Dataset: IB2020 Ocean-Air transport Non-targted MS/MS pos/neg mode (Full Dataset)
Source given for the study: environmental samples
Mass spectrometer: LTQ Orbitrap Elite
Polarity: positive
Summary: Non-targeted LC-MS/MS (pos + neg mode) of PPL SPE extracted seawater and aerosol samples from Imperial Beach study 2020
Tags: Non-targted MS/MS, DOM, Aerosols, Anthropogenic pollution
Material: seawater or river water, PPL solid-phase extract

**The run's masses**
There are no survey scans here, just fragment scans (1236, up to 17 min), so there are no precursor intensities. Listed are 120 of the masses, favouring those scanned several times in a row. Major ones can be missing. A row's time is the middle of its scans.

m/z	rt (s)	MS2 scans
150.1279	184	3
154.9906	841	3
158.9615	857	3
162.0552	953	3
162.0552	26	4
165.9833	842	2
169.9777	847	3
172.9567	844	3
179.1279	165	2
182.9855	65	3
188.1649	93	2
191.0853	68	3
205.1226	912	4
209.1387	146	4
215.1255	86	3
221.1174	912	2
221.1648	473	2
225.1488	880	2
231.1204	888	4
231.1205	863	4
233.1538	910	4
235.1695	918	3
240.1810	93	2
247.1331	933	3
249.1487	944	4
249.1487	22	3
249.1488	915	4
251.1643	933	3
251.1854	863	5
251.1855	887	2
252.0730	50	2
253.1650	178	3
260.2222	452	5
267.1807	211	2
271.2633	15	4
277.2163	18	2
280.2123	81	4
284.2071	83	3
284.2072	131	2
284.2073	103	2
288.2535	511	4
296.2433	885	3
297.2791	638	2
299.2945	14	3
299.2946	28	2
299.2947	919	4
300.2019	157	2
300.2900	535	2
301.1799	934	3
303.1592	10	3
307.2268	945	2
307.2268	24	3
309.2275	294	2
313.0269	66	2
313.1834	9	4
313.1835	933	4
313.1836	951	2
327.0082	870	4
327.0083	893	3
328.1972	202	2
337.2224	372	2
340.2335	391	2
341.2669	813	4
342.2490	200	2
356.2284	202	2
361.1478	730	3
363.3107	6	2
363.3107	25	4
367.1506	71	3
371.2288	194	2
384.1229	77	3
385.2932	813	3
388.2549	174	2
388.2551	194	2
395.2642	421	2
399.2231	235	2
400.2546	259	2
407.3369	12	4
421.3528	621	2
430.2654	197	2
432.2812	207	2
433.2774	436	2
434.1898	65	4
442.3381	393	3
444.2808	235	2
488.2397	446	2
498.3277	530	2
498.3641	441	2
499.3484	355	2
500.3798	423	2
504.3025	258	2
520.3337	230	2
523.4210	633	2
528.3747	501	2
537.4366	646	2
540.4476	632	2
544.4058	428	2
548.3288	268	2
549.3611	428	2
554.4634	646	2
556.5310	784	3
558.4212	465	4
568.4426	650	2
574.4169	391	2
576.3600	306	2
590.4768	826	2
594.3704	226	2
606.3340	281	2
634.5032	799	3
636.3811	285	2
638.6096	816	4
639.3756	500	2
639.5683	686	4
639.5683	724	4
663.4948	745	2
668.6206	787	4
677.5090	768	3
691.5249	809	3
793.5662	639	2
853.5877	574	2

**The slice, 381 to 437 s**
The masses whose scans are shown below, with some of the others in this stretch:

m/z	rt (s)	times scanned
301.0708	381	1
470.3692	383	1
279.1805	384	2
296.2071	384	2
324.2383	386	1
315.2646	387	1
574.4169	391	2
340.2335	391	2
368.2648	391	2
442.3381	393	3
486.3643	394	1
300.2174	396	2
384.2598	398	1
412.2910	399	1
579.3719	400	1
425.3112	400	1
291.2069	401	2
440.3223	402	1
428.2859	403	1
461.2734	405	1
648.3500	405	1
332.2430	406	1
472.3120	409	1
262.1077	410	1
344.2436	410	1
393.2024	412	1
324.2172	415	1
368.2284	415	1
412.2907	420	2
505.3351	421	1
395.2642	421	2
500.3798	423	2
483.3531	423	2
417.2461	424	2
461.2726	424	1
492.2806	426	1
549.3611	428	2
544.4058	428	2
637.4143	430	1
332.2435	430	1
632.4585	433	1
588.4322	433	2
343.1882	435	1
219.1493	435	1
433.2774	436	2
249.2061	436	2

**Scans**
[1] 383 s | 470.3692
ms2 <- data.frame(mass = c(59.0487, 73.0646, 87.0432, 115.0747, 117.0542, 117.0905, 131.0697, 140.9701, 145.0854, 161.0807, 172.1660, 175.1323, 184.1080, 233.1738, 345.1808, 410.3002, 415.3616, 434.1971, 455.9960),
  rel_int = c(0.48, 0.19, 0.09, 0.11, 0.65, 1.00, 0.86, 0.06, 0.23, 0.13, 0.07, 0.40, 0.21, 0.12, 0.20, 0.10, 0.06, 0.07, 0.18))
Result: Ion C23H52NO8+, likely [M+NH4]+ of C23H48O8; structure open. This scan alone may not settle the call.
Peak formulas, by exact mass:
59.0487 C3H7O+
73.0646 C4H9O+
87.0432 C4H7O2+
115.0747 C6H11O2+
117.0542 C5H9O3+
117.0905 C6H13O2+
131.0697 C6H11O3+
145.0854 C7H13O3+
161.0807 C7H13O4+
175.1323 C9H19O3+
233.1738 C12H25O4+
Chance of each structure for C23H48O8 [M+NH4]+:
0.17 CCOC(C)COC(C)COC(C)COC(C)COC(C)COC(C)COC(C)CO
0.16 CCOCC(C)OCC(C)OCC(C)OCC(C)OCC(C)OCC(C)OCC(C)O
0.67 none of these

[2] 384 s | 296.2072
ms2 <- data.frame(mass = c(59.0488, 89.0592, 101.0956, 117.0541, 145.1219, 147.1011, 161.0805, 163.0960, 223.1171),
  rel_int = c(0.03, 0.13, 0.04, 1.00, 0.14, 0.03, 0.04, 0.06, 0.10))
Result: [M+NH4]+ of C13H26O6; best candidate, uncertain: methyl 2-[2-[2-(2-butoxyethoxy)ethoxy]ethoxy]acetate, CCCCOCCOCCOCCOCC(=O)OC.
Peak formulas, by exact mass:
89.0592 C4H9O2+
117.0541 C5H9O3+
145.1219 C8H17O2+ loss of C5H13NO4
161.0805 C7H13O4+
163.0960 C7H15O4+ loss of C6H15NO2
223.1171 C9H19O6+ loss of C4H11N
Chance of each structure for C13H26O6 [M+NH4]+:
0.66 methyl 2-[2-[2-(2-butoxyethoxy)ethoxy]ethoxy]acetate, CCCCOCCOCCOCCOCC(=O)OC
0.34 none of these

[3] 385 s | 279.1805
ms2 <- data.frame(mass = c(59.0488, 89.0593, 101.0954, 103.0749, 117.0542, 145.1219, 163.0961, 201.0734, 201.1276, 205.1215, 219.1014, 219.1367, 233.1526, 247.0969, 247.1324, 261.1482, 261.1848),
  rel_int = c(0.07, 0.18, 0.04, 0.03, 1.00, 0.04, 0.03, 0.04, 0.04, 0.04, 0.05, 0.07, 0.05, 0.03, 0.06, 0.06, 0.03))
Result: Comes out with scan 2, and together they fit one molecule, C13H26O6, as [M+NH4]+ there and [M+H]+ here. [M+H]+ of C13H26O6; best candidate, uncertain: methyl 2-[2-[2-(2-butoxyethoxy)ethoxy]ethoxy]acetate, CCCCOCCOCCOCCOCC(=O)OC.
Peak formulas, by exact mass:
59.0488 C3H7O+
89.0593 C4H9O2+ loss of C9H18O4
101.0954 C6H13O+ loss of C7H14O5
117.0542 C5H9O3+ loss of C8H18O3
145.1219 C8H17O2+ loss of C5H10O4
Chance of each structure for C13H26O6 [M+H]+:
0.52 methyl 2-[2-[2-(2-butoxyethoxy)ethoxy]ethoxy]acetate, CCCCOCCOCCOCCOCC(=O)OC
0.03 CCCCOCCOCCOCCOC(=O)COC (in silico)
0.45 none of these

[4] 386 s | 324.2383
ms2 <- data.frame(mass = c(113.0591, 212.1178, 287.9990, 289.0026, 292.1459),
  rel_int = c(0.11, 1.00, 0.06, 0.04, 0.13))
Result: The ion is C15H34NO6+. This scan alone may not settle the call.

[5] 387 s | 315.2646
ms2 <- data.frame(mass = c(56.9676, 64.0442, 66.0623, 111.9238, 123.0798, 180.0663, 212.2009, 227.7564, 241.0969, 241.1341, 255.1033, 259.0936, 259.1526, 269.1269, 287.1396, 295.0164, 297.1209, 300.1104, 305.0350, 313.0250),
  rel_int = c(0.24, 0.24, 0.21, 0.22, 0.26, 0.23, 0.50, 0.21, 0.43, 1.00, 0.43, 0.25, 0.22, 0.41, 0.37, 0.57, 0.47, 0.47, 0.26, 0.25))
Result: Best ion formula, uncertain: C17H35N2O3+. This scan alone may not settle the call.

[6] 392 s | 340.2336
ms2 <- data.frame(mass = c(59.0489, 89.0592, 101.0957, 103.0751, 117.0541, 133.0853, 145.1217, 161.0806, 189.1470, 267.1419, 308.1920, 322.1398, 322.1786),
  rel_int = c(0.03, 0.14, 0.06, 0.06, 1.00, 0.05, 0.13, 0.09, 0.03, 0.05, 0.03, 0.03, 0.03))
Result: Formula candidates: C15H34NO7+, score 0.52. Assuming C15H34NO7+: fragments: 267.1419 C11H23O7+, 161.0806 C7H13O4+, 145.1217 C8H17O2+, 133.0853 C6H13O3+, 117.0541 C5H9O3+, 103.0751 C5H11O2+, 101.0957 C6H13O+, 89.0592 C4H9O2+.

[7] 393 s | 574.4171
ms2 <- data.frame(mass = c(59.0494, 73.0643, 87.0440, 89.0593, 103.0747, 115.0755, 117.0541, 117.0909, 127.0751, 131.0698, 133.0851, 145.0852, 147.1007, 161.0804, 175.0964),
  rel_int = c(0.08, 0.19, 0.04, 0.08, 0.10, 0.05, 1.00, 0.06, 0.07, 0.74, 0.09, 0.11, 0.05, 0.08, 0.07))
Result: Ion C27H60NO11+, likely [M+NH4]+ of C27H56O11; structure open.
Peak formulas, by exact mass:
59.0494 C3H7O+
73.0643 C4H9O+
89.0593 C4H9O2+
103.0747 C5H11O2+
115.0755 C6H11O2+
117.0541 C5H9O3+
117.0909 C6H13O2+
127.0751 C7H11O2+
131.0698 C6H11O3+
133.0851 C6H13O3+
145.0852 C7H13O3+
147.1007 C7H15O3+
161.0804 C7H13O4+
175.0964 C8H15O4+

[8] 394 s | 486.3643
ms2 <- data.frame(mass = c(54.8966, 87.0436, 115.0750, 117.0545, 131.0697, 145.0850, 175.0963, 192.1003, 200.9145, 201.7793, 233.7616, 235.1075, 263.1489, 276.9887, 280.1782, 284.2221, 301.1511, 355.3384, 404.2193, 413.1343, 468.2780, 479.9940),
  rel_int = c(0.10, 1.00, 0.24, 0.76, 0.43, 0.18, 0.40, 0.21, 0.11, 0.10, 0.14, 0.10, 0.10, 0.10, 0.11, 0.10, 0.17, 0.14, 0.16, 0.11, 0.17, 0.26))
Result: The ion is C23H52NO9+. This scan alone may not settle the call.
Peak formulas, by exact mass:
87.0436 C4H7O2+
115.0750 C6H11O2+
117.0545 C5H9O3+
131.0697 C6H11O3+
145.0850 C7H13O3+
175.0963 C8H15O4+
192.1003 C11H14NO2+
263.1489 C12H23O6+

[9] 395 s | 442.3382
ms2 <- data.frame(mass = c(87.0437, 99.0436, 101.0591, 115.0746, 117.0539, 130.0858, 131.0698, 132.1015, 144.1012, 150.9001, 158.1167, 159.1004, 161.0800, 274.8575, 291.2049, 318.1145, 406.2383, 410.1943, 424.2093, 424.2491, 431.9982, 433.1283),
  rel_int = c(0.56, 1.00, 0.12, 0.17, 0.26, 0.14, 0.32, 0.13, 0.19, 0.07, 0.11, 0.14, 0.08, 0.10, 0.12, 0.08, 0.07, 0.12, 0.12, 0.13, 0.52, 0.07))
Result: Likely PPG (7), CC(O)COC(C)COC(C)COC(C)COC(C)COC(C)COC(C)CO (C21H44O8, [M+NH4]+). Class: Organooxygen compounds. This scan alone may not settle the call.
Peak formulas, by exact mass:
87.0437 C4H7O2+
99.0436 C5H7O2+
101.0591 C5H9O2+
115.0746 C6H11O2+
117.0539 C5H9O3+
131.0698 C6H11O3+
158.1167 C8H16NO2+
159.1004 C8H15O3+
161.0800 C7H13O4+
Chance of each structure for C21H44O8 [M+NH4]+:
0.77 PPG (7), CC(O)COC(C)COC(C)COC(C)COC(C)COC(C)COC(C)CO
0.23 none of these

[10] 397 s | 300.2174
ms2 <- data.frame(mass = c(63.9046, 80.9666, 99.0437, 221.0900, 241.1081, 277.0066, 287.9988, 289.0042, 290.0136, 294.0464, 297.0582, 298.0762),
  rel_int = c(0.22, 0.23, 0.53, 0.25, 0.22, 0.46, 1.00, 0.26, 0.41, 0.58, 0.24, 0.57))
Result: The ion is C16H30NO4+. This scan alone may not settle the call.

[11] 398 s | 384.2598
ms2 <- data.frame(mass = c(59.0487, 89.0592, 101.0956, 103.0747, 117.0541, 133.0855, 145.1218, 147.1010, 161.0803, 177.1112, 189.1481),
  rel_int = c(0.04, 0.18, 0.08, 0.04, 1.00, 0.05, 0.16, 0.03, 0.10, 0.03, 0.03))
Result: Likely CCCCOCCOCCOCCOCCOCCOCC(=O)OC (C17H34O8, [M+NH4]+).
Peak formulas, by exact mass:
89.0592 C4H9O2+
101.0956 C6H13O+ (*CCOCCCC)
117.0541 C5H9O3+ (*CCOCC(=O)OC)
133.0855 C6H13O3+
145.1218 C8H17O2+ (*CCOCCOCCCC)
161.0803 C7H13O4+ (*CCOCCOCC(=O)OC)
Chance of each structure for C17H34O8 [M+NH4]+:
0.74 CCCCOCCOCCOCCOCCOCCOCC(=O)OC
0.26 none of these

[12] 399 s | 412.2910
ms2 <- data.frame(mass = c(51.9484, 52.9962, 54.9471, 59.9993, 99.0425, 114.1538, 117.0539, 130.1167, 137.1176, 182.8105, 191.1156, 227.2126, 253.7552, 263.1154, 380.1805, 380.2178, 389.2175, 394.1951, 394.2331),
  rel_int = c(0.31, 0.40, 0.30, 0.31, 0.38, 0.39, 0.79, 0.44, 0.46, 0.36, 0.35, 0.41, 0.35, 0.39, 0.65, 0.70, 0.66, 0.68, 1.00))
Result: The ion is C19H42NO8+. This scan alone may not settle the call.

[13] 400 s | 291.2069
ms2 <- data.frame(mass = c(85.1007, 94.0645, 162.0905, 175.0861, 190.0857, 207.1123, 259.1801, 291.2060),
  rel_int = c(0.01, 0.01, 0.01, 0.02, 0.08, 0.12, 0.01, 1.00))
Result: Ion C17H27N2O2+, likely [M+H]+ of C17H26N2O2; structure open.
Peak formulas, by exact mass:
85.1007 C6H13+
94.0645 C6H8N+ loss of C11H19NO2
162.0905 C10H12NO+ loss of C7H15NO
175.0861 C10H11N2O+ loss of C7H16O
190.0857 C11H12NO2+ loss of C6H15N
207.1123 C11H15N2O2+ loss of C6H12
259.1801 C16H23N2O+ loss of CH4O
291.2060 C17H27N2O2+ precursor

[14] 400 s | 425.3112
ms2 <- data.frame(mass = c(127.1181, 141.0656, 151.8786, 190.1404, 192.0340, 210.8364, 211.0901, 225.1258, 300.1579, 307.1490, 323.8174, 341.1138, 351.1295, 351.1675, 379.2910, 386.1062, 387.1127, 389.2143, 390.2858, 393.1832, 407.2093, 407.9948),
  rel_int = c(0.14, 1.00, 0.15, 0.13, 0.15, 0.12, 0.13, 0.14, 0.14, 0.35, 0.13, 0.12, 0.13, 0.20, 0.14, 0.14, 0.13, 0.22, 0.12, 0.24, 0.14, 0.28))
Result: The ion is C21H45O8+. This scan alone may not settle the call.

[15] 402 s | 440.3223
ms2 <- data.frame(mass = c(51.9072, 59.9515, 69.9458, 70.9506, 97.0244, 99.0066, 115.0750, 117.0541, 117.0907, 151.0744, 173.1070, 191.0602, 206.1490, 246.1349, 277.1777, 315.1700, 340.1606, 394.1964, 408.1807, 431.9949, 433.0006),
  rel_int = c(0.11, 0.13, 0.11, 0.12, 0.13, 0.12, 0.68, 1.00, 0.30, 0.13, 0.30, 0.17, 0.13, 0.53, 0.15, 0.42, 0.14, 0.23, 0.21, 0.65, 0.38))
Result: The ion is C21H46NO8+. This scan alone may not settle the call.

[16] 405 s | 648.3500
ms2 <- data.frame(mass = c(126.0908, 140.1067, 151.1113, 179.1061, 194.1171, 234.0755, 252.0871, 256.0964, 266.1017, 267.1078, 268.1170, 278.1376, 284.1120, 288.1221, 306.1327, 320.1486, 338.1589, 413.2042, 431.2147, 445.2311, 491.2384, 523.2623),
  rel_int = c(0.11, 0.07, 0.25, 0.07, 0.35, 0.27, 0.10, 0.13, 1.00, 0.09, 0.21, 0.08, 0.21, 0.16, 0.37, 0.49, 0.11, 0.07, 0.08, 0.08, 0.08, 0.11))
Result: Fragments with one fitting formula: 151.1113 C10H15O+, 140.1067 C8H14NO+, 126.0908 C7H12NO+. Formula candidates: C33H50N3O10+, score 0.12; C34H54N3O5S2+, score 0.09.

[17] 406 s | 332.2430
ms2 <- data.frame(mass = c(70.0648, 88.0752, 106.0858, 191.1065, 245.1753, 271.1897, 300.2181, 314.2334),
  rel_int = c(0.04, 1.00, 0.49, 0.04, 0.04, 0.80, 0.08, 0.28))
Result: Ion C17H34NO5+, likely [M+H]+ of C17H33NO5; structure open.
Peak formulas, by exact mass:
70.0648 C4H8N+
88.0752 C4H10NO+
106.0858 C4H12NO2+
271.1897 C15H27O4+ loss of C2H7NO
Chance of each structure for C17H33NO5 [M+H]+:
0.21 O=C(O)CCCCCCCCCCCC(=O)OCCNCCO (in silico)
0.79 none of these

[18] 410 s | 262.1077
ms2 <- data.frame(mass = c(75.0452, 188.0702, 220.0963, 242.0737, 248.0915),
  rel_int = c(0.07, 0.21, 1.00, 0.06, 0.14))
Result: The ion is C14H16NO4+.
Peak formulas, by exact mass:
188.0702 C11H10NO2+ loss of C3H6O2
220.0963 C12H14NO3+ loss of C2H2O
248.0915 C13H14NO4+ loss of CH2

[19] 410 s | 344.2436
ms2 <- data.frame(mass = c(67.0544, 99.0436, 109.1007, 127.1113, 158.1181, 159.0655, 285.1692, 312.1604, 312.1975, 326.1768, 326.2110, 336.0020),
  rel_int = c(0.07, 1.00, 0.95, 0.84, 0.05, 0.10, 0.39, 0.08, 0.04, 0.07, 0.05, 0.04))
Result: The ion is C18H34NO5+.
Peak formulas, by exact mass:
67.0544 C5H7+
99.0436 C5H7O2+
109.1007 C8H13+
127.1113 C8H15O+
159.0655 C7H11O4+ loss of C11H23NO
285.1692 C15H25O5+ loss of C3H9N

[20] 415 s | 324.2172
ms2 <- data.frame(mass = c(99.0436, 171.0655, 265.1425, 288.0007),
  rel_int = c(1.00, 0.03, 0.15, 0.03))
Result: The ion is C18H30NO4+.
Peak formulas, by exact mass:
99.0436 C5H7O2+
265.1425 C15H21O4+ loss of C3H9N

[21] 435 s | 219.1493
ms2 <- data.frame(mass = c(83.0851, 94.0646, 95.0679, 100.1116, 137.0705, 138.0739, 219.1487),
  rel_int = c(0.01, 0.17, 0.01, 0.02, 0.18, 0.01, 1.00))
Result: The ion is C13H19N2O+. Class: Benzene and substituted derivatives.
Peak formulas, by exact mass:
83.0851 C6H11+ loss of C7H8N2O
94.0646 C6H8N+ loss of C7H11NO
100.1116 C6H14N+ loss of C7H5NO
137.0705 C7H9N2O+ loss of C6H10
219.1487 C13H19N2O+ precursor

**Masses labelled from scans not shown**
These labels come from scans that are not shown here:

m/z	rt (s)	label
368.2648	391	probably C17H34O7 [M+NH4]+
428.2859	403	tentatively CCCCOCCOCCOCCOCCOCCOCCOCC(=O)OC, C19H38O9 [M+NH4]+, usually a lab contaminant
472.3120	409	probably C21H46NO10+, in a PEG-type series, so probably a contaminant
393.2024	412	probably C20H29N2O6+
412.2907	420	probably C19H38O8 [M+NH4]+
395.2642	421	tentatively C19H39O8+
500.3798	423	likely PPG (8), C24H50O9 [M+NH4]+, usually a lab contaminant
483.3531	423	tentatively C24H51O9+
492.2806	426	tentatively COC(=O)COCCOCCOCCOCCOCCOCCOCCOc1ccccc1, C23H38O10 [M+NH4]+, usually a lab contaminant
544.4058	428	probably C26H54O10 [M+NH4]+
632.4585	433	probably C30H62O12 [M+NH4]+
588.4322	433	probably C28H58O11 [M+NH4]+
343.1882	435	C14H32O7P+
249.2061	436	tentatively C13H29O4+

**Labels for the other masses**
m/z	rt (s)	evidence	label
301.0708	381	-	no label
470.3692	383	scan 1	probably C23H48O8 [M+NH4]+
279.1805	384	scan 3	tentatively methyl 2-[2-[2-(2-butoxyethoxy)ethoxy]ethoxy]acetate, C13H26O6 [M+H]+, usually a lab contaminant
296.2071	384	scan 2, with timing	probably [M+NH4]+ of the molecule that gives 279.1805 (C13H26O6), usually a lab contaminant
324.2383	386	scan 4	probably C15H34NO6+
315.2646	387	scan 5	tentatively C17H35N2O3+
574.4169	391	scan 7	probably C27H56O11 [M+NH4]+
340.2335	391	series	probably a PEG-type polymer or detergent, in a series with steps of C2H4O
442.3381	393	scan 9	likely PPG (7), C21H44O8 [M+NH4]+, usually a lab contaminant
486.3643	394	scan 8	probably C23H52NO9+
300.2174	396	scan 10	probably C16H30NO4+
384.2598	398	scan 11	likely CCCCOCCOCCOCCOCCOCCOCC(=O)OC, C17H34O8 [M+NH4]+, usually a lab contaminant
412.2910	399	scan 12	probably C19H42NO8+
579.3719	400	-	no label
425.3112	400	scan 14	probably C21H45O8+
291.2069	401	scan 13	probably C17H26N2O2 [M+H]+
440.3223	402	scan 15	probably C21H46NO8+
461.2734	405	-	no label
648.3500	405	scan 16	no label
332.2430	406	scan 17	probably C17H33NO5 [M+H]+
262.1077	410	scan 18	C14H16NO4+
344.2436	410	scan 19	C18H34NO5+
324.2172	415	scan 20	C18H30NO4+
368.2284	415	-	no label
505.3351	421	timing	probably [M+Na]+ of the molecule that gives 500.3798 (likely PPG (8)), usually a lab contaminant
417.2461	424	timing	probably [M+Na]+ of the molecule that gives 412.2907 (C19H38O8)
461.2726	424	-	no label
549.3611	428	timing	probably [M+Na]+ of the molecule that gives 544.4058 (C26H54O10)
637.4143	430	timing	probably [M+Na]+ of the molecule that gives 632.4585 (C30H62O12)
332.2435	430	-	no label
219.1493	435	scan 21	C13H19N2O+
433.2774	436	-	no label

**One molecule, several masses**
- At 384 s, 2 masses probably come from one molecule, tentatively methyl 2-[2-[2-(2-butoxyethoxy)ethoxy]ethoxy]acetate (C13H26O6), usually a lab contaminant: 279.1805 [M+H]+ and 296.2071 [M+NH4]+.
- At 420 s, 2 masses probably come from one molecule, C19H38O8: 412.2907 [M+NH4]+ and 417.2461 [M+Na]+.
- At 423 s, 2 masses probably come from one molecule, likely PPG (8) (C24H50O9), usually a lab contaminant: 500.3798 [M+NH4]+ and 505.3351 [M+Na]+.
- At 428 s, 2 masses probably come from one molecule, C26H54O10: 544.4058 [M+NH4]+ and 549.3611 [M+Na]+.
- At 433 s, 2 masses probably come from one molecule, C30H62O12: 632.4585 [M+NH4]+ and 637.4143 [M+Na]+.